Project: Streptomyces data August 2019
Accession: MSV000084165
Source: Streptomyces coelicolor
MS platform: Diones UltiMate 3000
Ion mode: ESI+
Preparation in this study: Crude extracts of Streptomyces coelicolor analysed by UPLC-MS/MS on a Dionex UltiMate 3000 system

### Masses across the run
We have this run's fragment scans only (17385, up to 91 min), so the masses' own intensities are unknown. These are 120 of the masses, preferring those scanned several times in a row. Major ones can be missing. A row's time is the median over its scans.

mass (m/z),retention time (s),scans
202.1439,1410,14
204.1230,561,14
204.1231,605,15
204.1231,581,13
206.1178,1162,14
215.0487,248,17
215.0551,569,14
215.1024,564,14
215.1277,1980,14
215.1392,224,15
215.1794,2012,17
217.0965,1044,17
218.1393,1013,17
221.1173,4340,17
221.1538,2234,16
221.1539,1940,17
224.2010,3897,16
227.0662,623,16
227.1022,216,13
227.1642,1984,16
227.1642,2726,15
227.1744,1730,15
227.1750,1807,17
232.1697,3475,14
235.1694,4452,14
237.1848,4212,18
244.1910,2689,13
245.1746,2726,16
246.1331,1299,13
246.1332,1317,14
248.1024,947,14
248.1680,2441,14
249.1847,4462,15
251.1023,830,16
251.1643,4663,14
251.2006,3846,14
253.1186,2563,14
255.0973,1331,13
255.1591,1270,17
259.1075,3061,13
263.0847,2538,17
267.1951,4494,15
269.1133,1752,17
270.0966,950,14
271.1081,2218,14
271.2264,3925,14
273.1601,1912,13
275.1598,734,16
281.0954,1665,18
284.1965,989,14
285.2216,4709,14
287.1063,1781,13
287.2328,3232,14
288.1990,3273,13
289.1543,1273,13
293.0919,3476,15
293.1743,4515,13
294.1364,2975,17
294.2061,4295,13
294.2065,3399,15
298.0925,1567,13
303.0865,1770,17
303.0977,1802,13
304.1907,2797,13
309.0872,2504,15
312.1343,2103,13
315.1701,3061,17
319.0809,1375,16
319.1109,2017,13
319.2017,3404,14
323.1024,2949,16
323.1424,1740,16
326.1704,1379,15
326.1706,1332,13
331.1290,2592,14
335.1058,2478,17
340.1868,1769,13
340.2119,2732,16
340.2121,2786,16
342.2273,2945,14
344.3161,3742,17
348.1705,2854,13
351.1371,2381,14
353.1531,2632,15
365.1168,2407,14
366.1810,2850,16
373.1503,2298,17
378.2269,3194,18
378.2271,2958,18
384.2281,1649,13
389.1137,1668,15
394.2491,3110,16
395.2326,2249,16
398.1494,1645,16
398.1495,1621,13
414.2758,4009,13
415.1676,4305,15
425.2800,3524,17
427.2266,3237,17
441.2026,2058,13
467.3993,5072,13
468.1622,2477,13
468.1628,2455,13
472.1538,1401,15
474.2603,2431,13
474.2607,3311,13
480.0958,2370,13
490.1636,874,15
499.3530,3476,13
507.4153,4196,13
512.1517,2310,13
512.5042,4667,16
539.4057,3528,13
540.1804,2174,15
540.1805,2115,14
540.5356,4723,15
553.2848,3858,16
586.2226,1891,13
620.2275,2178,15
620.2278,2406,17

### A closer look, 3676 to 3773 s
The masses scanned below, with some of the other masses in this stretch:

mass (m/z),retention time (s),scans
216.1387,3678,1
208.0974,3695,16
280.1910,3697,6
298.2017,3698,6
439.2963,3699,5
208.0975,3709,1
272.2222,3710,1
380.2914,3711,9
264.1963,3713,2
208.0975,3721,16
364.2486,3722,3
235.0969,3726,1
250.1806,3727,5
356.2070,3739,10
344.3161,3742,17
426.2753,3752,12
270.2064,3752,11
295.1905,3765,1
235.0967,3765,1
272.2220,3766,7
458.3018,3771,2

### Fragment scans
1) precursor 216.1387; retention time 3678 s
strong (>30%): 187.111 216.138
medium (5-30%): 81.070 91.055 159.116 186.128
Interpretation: Composition C14H18NO+; not identified further. Estimated probability 1.00.
Assigned peaks:
  81.070 C6H9+
  91.055 C7H7+
  159.116 C12H15+
  186.128 C13H16N+
  187.111 C13H15O+
  216.138 C14H18NO+ precursor

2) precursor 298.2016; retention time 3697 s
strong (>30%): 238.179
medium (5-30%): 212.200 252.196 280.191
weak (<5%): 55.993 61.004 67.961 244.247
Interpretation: Ion C16H28NO4+, likely [M+H]+ of C16H27NO4; structure open. Estimated probability 0.97.
Assigned peaks:
  212.200 C13H26NO+
  238.179 C14H24NO2+
  252.196 C15H26NO2+
  280.191 C16H26NO3+

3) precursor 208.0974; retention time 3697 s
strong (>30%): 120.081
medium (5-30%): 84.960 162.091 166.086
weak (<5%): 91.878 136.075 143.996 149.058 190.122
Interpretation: Neutral formula C11H13NO3 ([M+H]+); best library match N-acetylphenylalanine, SMILES CC(=O)NC(Cc1ccccc1)C(=O)O.
Assigned peaks:
  120.081 C8H10N+ phenylalanine immonium
  149.058 C9H9O2+
  162.091 C10H12NO+
  166.086 C9H12NO2+

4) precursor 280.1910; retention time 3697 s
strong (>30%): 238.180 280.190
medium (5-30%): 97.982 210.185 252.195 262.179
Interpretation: Composition C16H26NO3+; not identified further. Estimated probability 0.99.
Assigned peaks:
  210.185 C13H24NO+
  238.180 C14H24NO2+
  252.195 C15H26NO2+
  262.179 C16H24NO2+
  280.190 C16H26NO3+ precursor

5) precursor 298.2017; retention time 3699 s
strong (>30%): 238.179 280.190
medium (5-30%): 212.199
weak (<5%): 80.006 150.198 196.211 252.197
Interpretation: Ion C16H28NO4+, likely [M+H]+ of C16H27NO4; structure open. Estimated probability 0.98.
Assigned peaks:
  212.199 C13H26NO+
  238.179 C14H24NO2+
  252.197 C15H26NO2+
  280.190 C16H26NO3+

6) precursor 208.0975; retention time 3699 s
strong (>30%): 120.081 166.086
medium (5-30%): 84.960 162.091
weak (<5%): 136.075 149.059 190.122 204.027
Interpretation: Neutral formula C11H13NO3 ([M+H]+); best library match N-acetylphenylalanine, SMILES CC(=O)NC(Cc1ccccc1)C(=O)O. Stereochemistry is not determined.
Assigned peaks:
  120.081 C8H10N+ phenylalanine immonium
  149.059 C9H9O2+
  162.091 C10H12NO+
  166.086 C9H12NO2+

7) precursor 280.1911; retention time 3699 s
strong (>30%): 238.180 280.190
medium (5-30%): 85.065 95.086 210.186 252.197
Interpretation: Composition C16H26NO3+; not identified further. Estimated probability 0.99.
Assigned peaks:
  85.065 C5H9O+
  95.086 C7H11+
  210.186 C13H24NO+
  238.180 C14H24NO2+
  252.197 C15H26NO2+
  280.190 C16H26NO3+ precursor

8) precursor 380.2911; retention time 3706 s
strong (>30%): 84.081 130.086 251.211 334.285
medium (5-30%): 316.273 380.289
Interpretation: Ion C21H38N3O3+, likely [M+H]+ of C21H37N3O3; structure open. Estimated probability 0.88.
Structure candidates for C21H37N3O3 [M+H]+, most likely first:
  NC(CCCCNC(=O)CCCCCCCCCCn1cccc1)C(=O)O (in silico) 15%
  CC1(C)NC2CCC(C2)C(=O)C2(NCCCCC(N)C(=O)O)CCCC1C2 4%
  His-C15:0, CCCCCCCCCCCCCCC(=O)NC(Cc1ncc[nH]1)C(=O)O 4%
  NCCCCC(NC(=O)CCCCCCCCCCn1cccc1)C(=O)O (in silico) 3%
  other 74%
Assigned peaks:
  84.081 C5H10N+
  130.086 C6H12NO2+
  251.211 C15H27N2O+
  316.273 C20H34N3+
  334.285 C20H36N3O+
  380.289 C21H38N3O3+ precursor

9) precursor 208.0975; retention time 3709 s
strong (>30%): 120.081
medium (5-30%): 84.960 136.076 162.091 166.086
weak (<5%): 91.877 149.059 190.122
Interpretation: Putatively N-acetylphenylalanine (C11H13NO3, [M+H]+): CC(=O)NC(Cc1ccccc1)C(=O)O Stereochemistry is not determined.
Assigned peaks:
  120.081 C8H10N+ phenylalanine immonium
  149.059 C9H9O2+
  162.091 C10H12NO+
  166.086 C9H12NO2+

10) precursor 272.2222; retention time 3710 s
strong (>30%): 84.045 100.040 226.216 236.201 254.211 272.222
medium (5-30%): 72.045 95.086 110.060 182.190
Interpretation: Ion C15H30NO3+, likely [M+H]+ of C15H29NO3; structure open. Estimated probability 0.79.
Assigned peaks:
  72.045 C3H6NO+
  84.045 C4H6NO+
  95.086 C7H11+
  100.040 C4H6NO2+
  110.060 C6H8NO+
  182.190 C12H24N+
  226.216 C14H28NO+
  236.201 C15H26NO+
  254.211 C15H28NO2+
  272.222 C15H30NO3+ precursor

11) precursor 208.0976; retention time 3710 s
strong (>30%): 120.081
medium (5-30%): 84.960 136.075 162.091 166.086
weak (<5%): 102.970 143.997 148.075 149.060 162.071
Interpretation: Level 2: N-acetylphenylalanine | C11H13NO3 | [M+H]+ | C(Cc1ccccc1)(NC(C)=O)C(=O)O.
Assigned peaks:
  120.081 C8H10N+ phenylalanine immonium
  149.060 C9H9O2+
  162.091 C10H12NO+
  166.086 C9H12NO2+

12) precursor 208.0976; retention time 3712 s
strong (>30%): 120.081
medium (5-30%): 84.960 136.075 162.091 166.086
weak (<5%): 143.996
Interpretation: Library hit: N-acetylphenylalanine; C11H13NO3; [M+H]+; CC(=O)NC(Cc1ccccc1)C(=O)O. Isomers are not excluded.
Assigned peaks:
  120.081 C8H10N+ phenylalanine immonium
  162.091 C10H12NO+
  166.086 C9H12NO2+

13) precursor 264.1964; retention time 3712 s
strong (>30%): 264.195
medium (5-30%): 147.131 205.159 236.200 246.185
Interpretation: Composition C16H26NO2+; not identified further. Estimated probability 0.92.
Structure candidates for C16H25NO2 [M+H]+, most likely first:
  CCC(C)CC1(C)NC(C2C=CC=CC2)COC1=O 6%
  Fawcettimine, CC1CC2CC(=O)C3CCCN4CCCC23C4(O)C1 5%
  Lycodoline, CC1CC2CC(=O)C3CCCN4CCCC2(O)C34C1 3%
  other 86%
Assigned peaks:
  205.159 C14H21O+
  236.200 C15H26NO+
  246.185 C16H24NO+
  264.195 C16H26NO2+ precursor

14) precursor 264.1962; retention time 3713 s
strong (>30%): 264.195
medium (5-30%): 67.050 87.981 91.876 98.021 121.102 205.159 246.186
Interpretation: Ion C16H26NO2+, likely [M+H]+ of C16H25NO2; structure open. Estimated probability 0.75.
Structure candidates for C16H25NO2 [M+H]+, most likely first:
  Fawcettimine, CC1CC2CC(=O)C3CCCN4CCCC23C4(O)C1 16%
  Lycodoline, CC1CC2CC(=O)C3CCCN4CCCC2(O)C34C1 11%
  Annofoline, CC1CC23C4CCCN2CCCC3C(CC4O)C1=O 8%
  6alpha-Hydroxylycopodine, CC1CC2C(O)C(=O)C3CCCN4CCCC2C34C1 7%
  other 58%
Assigned peaks:
  121.102 C9H13+
  205.159 C14H21O+
  246.186 C16H24NO+
  264.195 C16H26NO2+ precursor

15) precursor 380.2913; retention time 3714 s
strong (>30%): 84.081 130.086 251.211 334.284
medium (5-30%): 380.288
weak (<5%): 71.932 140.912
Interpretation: Ion C21H38N3O3+, likely [M+H]+ of C21H37N3O3; structure open. Estimated probability 0.88.
Structure candidates for C21H37N3O3 [M+H]+, most likely first:
  NC(CCCCNC(=O)CCCCCCCCCCn1cccc1)C(=O)O (in silico) 15%
  CC1(C)NC2CCC(C2)C(=O)C2(NCCCCC(N)C(=O)O)CCCC1C2 4%
  His-C15:0, CCCCCCCCCCCCCCC(=O)NC(Cc1ncc[nH]1)C(=O)O 4%
  NCCCCC(NC(=O)CCCCCCCCCCn1cccc1)C(=O)O (in silico) 3%
  other 74%
Assigned peaks:
  84.081 C5H10N+
  130.086 C6H12NO2+
  251.211 C15H27N2O+
  334.284 C20H36N3O+
  380.288 C21H38N3O3+ precursor

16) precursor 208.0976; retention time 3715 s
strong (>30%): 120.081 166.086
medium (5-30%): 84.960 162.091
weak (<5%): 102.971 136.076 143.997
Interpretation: N-acetylphenylalanine, C11H13NO3, [M+H]+, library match (level 2). SMILES CC(=O)NC(Cc1ccccc1)C(=O)O Regioisomers cannot be ruled out by MS2.
Assigned peaks:
  120.081 C8H10N+ phenylalanine immonium
  162.091 C10H12NO+
  166.086 C9H12NO2+

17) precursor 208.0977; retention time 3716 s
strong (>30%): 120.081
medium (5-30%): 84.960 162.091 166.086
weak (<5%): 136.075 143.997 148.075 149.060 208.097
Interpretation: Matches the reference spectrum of N-acetylphenylalanine. Formula C11H13NO3, ion [M+H]+, structure c1ccccc1CC(NC(C)=O)C(=O)O.
Assigned peaks:
  120.081 C8H10N+ phenylalanine immonium
  149.060 C9H9O2+
  162.091 C10H12NO+
  166.086 C9H12NO2+
  208.097 C11H14NO3+ precursor

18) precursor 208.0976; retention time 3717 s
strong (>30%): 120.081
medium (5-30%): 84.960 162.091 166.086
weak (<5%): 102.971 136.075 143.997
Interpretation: [M+H]+ of C11H13NO3; best candidate, uncertain: N-acetylphenylalanine, CC(=O)NC(Cc1ccccc1)C(=O)O. Estimated probability 0.61.
Structure candidates for C11H13NO3 [M+H]+, most likely first:
  N-acetylphenylalanine, CC(=O)NC(Cc1ccccc1)C(=O)O 61%
  other 39%
Assigned peaks:
  120.081 C8H10N+
  162.091 C10H12NO+
  166.086 C9H12NO2+

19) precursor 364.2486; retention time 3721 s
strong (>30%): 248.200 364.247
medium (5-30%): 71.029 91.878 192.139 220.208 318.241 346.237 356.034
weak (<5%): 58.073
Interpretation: Ion C21H34NO4+, likely [M+H]+ of C21H33NO4; structure open. Estimated probability 0.80.
Assigned peaks:
  192.139 C12H18NO+
  248.200 C16H26NO+
  318.241 C20H32NO2+
  346.237 C21H32NO3+
  364.247 C21H34NO4+ precursor

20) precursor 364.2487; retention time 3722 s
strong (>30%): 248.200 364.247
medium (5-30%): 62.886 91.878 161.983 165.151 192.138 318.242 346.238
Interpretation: Ion C21H34NO4+, likely [M+H]+ of C21H33NO4; structure open. Estimated probability 0.81.
Assigned peaks:
  192.138 C12H18NO+
  248.200 C16H26NO+
  318.242 C20H32NO2+
  346.238 C21H32NO3+
  364.247 C21H34NO4+ precursor

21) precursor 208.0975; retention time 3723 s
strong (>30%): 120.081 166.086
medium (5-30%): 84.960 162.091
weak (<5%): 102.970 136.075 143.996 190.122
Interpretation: [M+H]+, C11H13NO3, CC(=O)NC(Cc1ccccc1)C(=O)O, N-acetylphenylalanine [level 2] Regioisomers cannot be ruled out by MS2.
Assigned peaks:
  120.081 C8H10N+ phenylalanine immonium
  162.091 C10H12NO+
  166.086 C9H12NO2+

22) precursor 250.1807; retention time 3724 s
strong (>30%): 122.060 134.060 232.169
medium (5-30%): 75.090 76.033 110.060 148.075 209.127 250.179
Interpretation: Ion C15H24NO2+, likely [M+H]+ of C15H23NO2; structure open. Estimated probability 0.96.
Assigned peaks:
  110.060 C6H8NO+
  122.060 C7H8NO+
  134.060 C8H8NO+
  148.075 C9H10NO+
  232.169 C15H22NO+
  250.179 C15H24NO2+ precursor

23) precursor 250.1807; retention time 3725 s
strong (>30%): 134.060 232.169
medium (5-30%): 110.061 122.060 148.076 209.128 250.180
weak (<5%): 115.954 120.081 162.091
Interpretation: Ion C15H24NO2+, likely [M+H]+ of C15H23NO2; structure open. Estimated probability 0.96.
Assigned peaks:
  110.061 C6H8NO+
  120.081 C8H10N+
  122.060 C7H8NO+
  134.060 C8H8NO+
  148.076 C9H10NO+
  162.091 C10H12NO+
  232.169 C15H22NO+
  250.180 C15H24NO2+ precursor

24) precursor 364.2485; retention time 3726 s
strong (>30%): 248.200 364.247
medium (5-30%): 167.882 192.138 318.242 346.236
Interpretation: Ion C21H34NO4+, likely [M+H]+ of C21H33NO4; structure open. Estimated probability 0.82.
Assigned peaks:
  192.138 C12H18NO+
  248.200 C16H26NO+
  318.242 C20H32NO2+
  346.236 C21H32NO3+
  364.247 C21H34NO4+ precursor

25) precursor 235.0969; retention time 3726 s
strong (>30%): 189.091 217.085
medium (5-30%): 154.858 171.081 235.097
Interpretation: Ion C13H15O4+, likely [M+H]+ of C13H14O4; structure open. Estimated probability 0.96.
Assigned peaks:
  171.081 C12H11O+
  189.091 C12H13O2+
  217.085 C13H13O3+
  235.097 C13H15O4+ precursor

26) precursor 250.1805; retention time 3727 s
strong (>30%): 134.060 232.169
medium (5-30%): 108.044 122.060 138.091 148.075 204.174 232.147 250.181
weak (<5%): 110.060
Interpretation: Ion C15H24NO2+, likely [M+H]+ of C15H23NO2; structure open. Estimated probability 0.96.
Assigned peaks:
  108.044 C6H6NO+
  110.060 C6H8NO+
  122.060 C7H8NO+
  134.060 C8H8NO+
  138.091 C8H12NO+
  148.075 C9H10NO+
  204.174 C14H22N+
  232.169 C15H22NO+
  250.181 C15H24NO2+ precursor

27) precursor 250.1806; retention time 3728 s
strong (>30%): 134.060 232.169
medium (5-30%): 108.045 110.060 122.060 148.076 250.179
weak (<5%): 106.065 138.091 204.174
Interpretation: Ion C15H24NO2+, likely [M+H]+ of C15H23NO2; structure open. Estimated probability 0.97.
Assigned peaks:
  106.065 C7H8N+
  108.045 C6H6NO+
  110.060 C6H8NO+
  122.060 C7H8NO+
  134.060 C8H8NO+
  148.076 C9H10NO+
  204.174 C14H22N+
  232.169 C15H22NO+
  250.179 C15H24NO2+ precursor

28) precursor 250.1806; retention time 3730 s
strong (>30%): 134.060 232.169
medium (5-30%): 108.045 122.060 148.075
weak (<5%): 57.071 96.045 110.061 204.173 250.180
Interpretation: Ion C15H24NO2+, likely [M+H]+ of C15H23NO2; structure open. Estimated probability 0.97.
Assigned peaks:
  108.045 C6H6NO+
  122.060 C7H8NO+
  134.060 C8H8NO+
  148.075 C9H10NO+
  232.169 C15H22NO+
  250.180 C15H24NO2+ precursor

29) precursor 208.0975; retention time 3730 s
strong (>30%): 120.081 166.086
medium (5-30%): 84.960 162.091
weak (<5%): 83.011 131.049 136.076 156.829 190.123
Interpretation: Level 2: N-acetylphenylalanine | C11H13NO3 | [M+H]+ | CC(=O)NC(Cc1ccccc1)C(=O)O.
Assigned peaks:
  120.081 C8H10N+ phenylalanine immonium
  131.049 C9H7O+
  162.091 C10H12NO+
  166.086 C9H12NO2+

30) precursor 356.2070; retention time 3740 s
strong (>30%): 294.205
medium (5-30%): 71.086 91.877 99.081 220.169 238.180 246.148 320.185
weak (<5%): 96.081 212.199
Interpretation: Ion C18H30NO6+, likely [M+H]+ of C18H29NO6; structure open. Estimated probability 0.77.
Assigned peaks:
  71.086 C5H11+
  96.081 C6H10N+
  99.081 C6H11O+
  212.199 C13H26NO+
  220.169 C14H22NO+
  238.180 C14H24NO2+
  246.148 C15H20NO2+
  294.205 C17H28NO3+
  320.185 C18H26NO4+

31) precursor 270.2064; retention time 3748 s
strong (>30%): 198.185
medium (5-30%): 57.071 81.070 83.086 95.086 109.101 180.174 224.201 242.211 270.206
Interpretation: Ion C15H28NO3+, likely [M+H]+ of C15H27NO3; structure open. Estimated probability 0.73.
Assigned peaks:
  57.071 C4H9+
  81.070 C6H9+
  83.086 C6H11+
  95.086 C7H11+
  109.101 C8H13+
  180.174 C12H22N+
  198.185 C12H24NO+
  224.201 C14H26NO+
  242.211 C14H28NO2+
  270.206 C15H28NO3+ precursor

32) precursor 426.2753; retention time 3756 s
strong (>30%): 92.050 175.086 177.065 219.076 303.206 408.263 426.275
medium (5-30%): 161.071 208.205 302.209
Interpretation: Mass differences fit H2O to 408.263. Tentative formulas, best first: C25H36N3O3+, score 0.82. The first would be C25H35N3O3 as [M+H]+. Assuming C25H36N3O3+: peaks explained: 408.263 C25H34N3O2+, 303.206 C18H27N2O2+, 302.209 C19H28NO2+, 219.076 C11H11N2O3+, 208.205 C14H26N+, 177.065 C9H9N2O2+, 175.086 C10H11N2O+, 161.071 C9H9N2O+, 92.050 C6H6N+. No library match.

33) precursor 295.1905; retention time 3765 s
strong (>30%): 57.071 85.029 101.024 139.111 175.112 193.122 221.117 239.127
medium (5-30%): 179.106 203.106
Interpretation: Ion C17H27O4+, likely [M+H]+ of C17H26O4; structure open. Estimated probability 0.87.
Assigned peaks:
  57.071 C4H9+
  85.029 C4H5O2+
  101.024 C4H5O3+
  139.111 C9H15O+
  175.112 C12H15O+
  179.106 C11H15O2+
  193.122 C12H17O2+
  221.117 C13H17O3+
  239.127 C13H19O4+

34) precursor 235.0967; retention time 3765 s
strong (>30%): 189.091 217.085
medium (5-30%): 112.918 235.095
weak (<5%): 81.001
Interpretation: Ion C13H15O4+, likely [M+H]+ of C13H14O4; structure open. Estimated probability 0.75.
Assigned peaks:
  189.091 C12H13O2+
  217.085 C13H13O3+
  235.095 C13H15O4+ precursor

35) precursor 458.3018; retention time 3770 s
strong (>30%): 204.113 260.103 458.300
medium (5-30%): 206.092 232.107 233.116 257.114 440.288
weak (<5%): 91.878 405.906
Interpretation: Composition C26H40N3O4+; not identified further. This scan alone may not settle the call. Estimated probability 0.94.
Assigned peaks:
  204.113 C11H14N3O+
  206.092 C10H12N3O2+
  232.107 C12H14N3O2+
  233.116 C14H17O3+
  260.103 C13H14N3O3+
  440.288 C26H38N3O3+
  458.300 C26H40N3O4+ precursor

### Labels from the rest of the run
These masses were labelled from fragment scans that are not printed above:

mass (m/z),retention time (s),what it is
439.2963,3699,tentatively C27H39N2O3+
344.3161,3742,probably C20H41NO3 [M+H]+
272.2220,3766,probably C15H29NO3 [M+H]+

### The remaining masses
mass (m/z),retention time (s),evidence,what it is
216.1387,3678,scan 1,C14H18NO+
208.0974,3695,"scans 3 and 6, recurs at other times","putatively N-acetylphenylalanine, C11H13NO3 [M+H]+ (perhaps background, or a peak's tail)"
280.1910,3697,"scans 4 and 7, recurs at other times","C16H26NO3+ (perhaps background, or a peak's tail)"
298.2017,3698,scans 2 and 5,probably C16H27NO4 [M+H]+
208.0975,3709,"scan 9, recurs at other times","putatively N-acetylphenylalanine, C11H13NO3 [M+H]+ (perhaps background, or a peak's tail)"
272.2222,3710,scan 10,probably C15H29NO3 [M+H]+
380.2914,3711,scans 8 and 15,probably C21H37N3O3 [M+H]+
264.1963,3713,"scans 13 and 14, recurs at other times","probably C16H25NO2 [M+H]+ (perhaps background, or a peak's tail)"
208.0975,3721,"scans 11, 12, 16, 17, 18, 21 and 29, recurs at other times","putatively N-acetylphenylalanine, C11H13NO3 [M+H]+ (perhaps background, or a peak's tail)"
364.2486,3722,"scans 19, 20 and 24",probably C21H33NO4 [M+H]+
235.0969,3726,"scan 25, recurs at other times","probably C13H14O4 [M+H]+ (perhaps background, or a peak's tail)"
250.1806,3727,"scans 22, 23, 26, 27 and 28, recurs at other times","probably C15H23NO2 [M+H]+ (perhaps background, or a peak's tail)"
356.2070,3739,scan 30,probably C18H29NO6 [M+H]+
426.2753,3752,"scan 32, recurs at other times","unassigned (perhaps background, or a peak's tail)"
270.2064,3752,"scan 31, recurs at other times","probably C15H27NO3 [M+H]+ (perhaps background, or a peak's tail)"
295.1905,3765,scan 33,probably C17H26O4 [M+H]+
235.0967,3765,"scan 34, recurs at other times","probably C13H14O4 [M+H]+ (perhaps background, or a peak's tail)"
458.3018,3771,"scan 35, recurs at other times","probably C26H40N3O4+ (perhaps background, or a peak's tail)"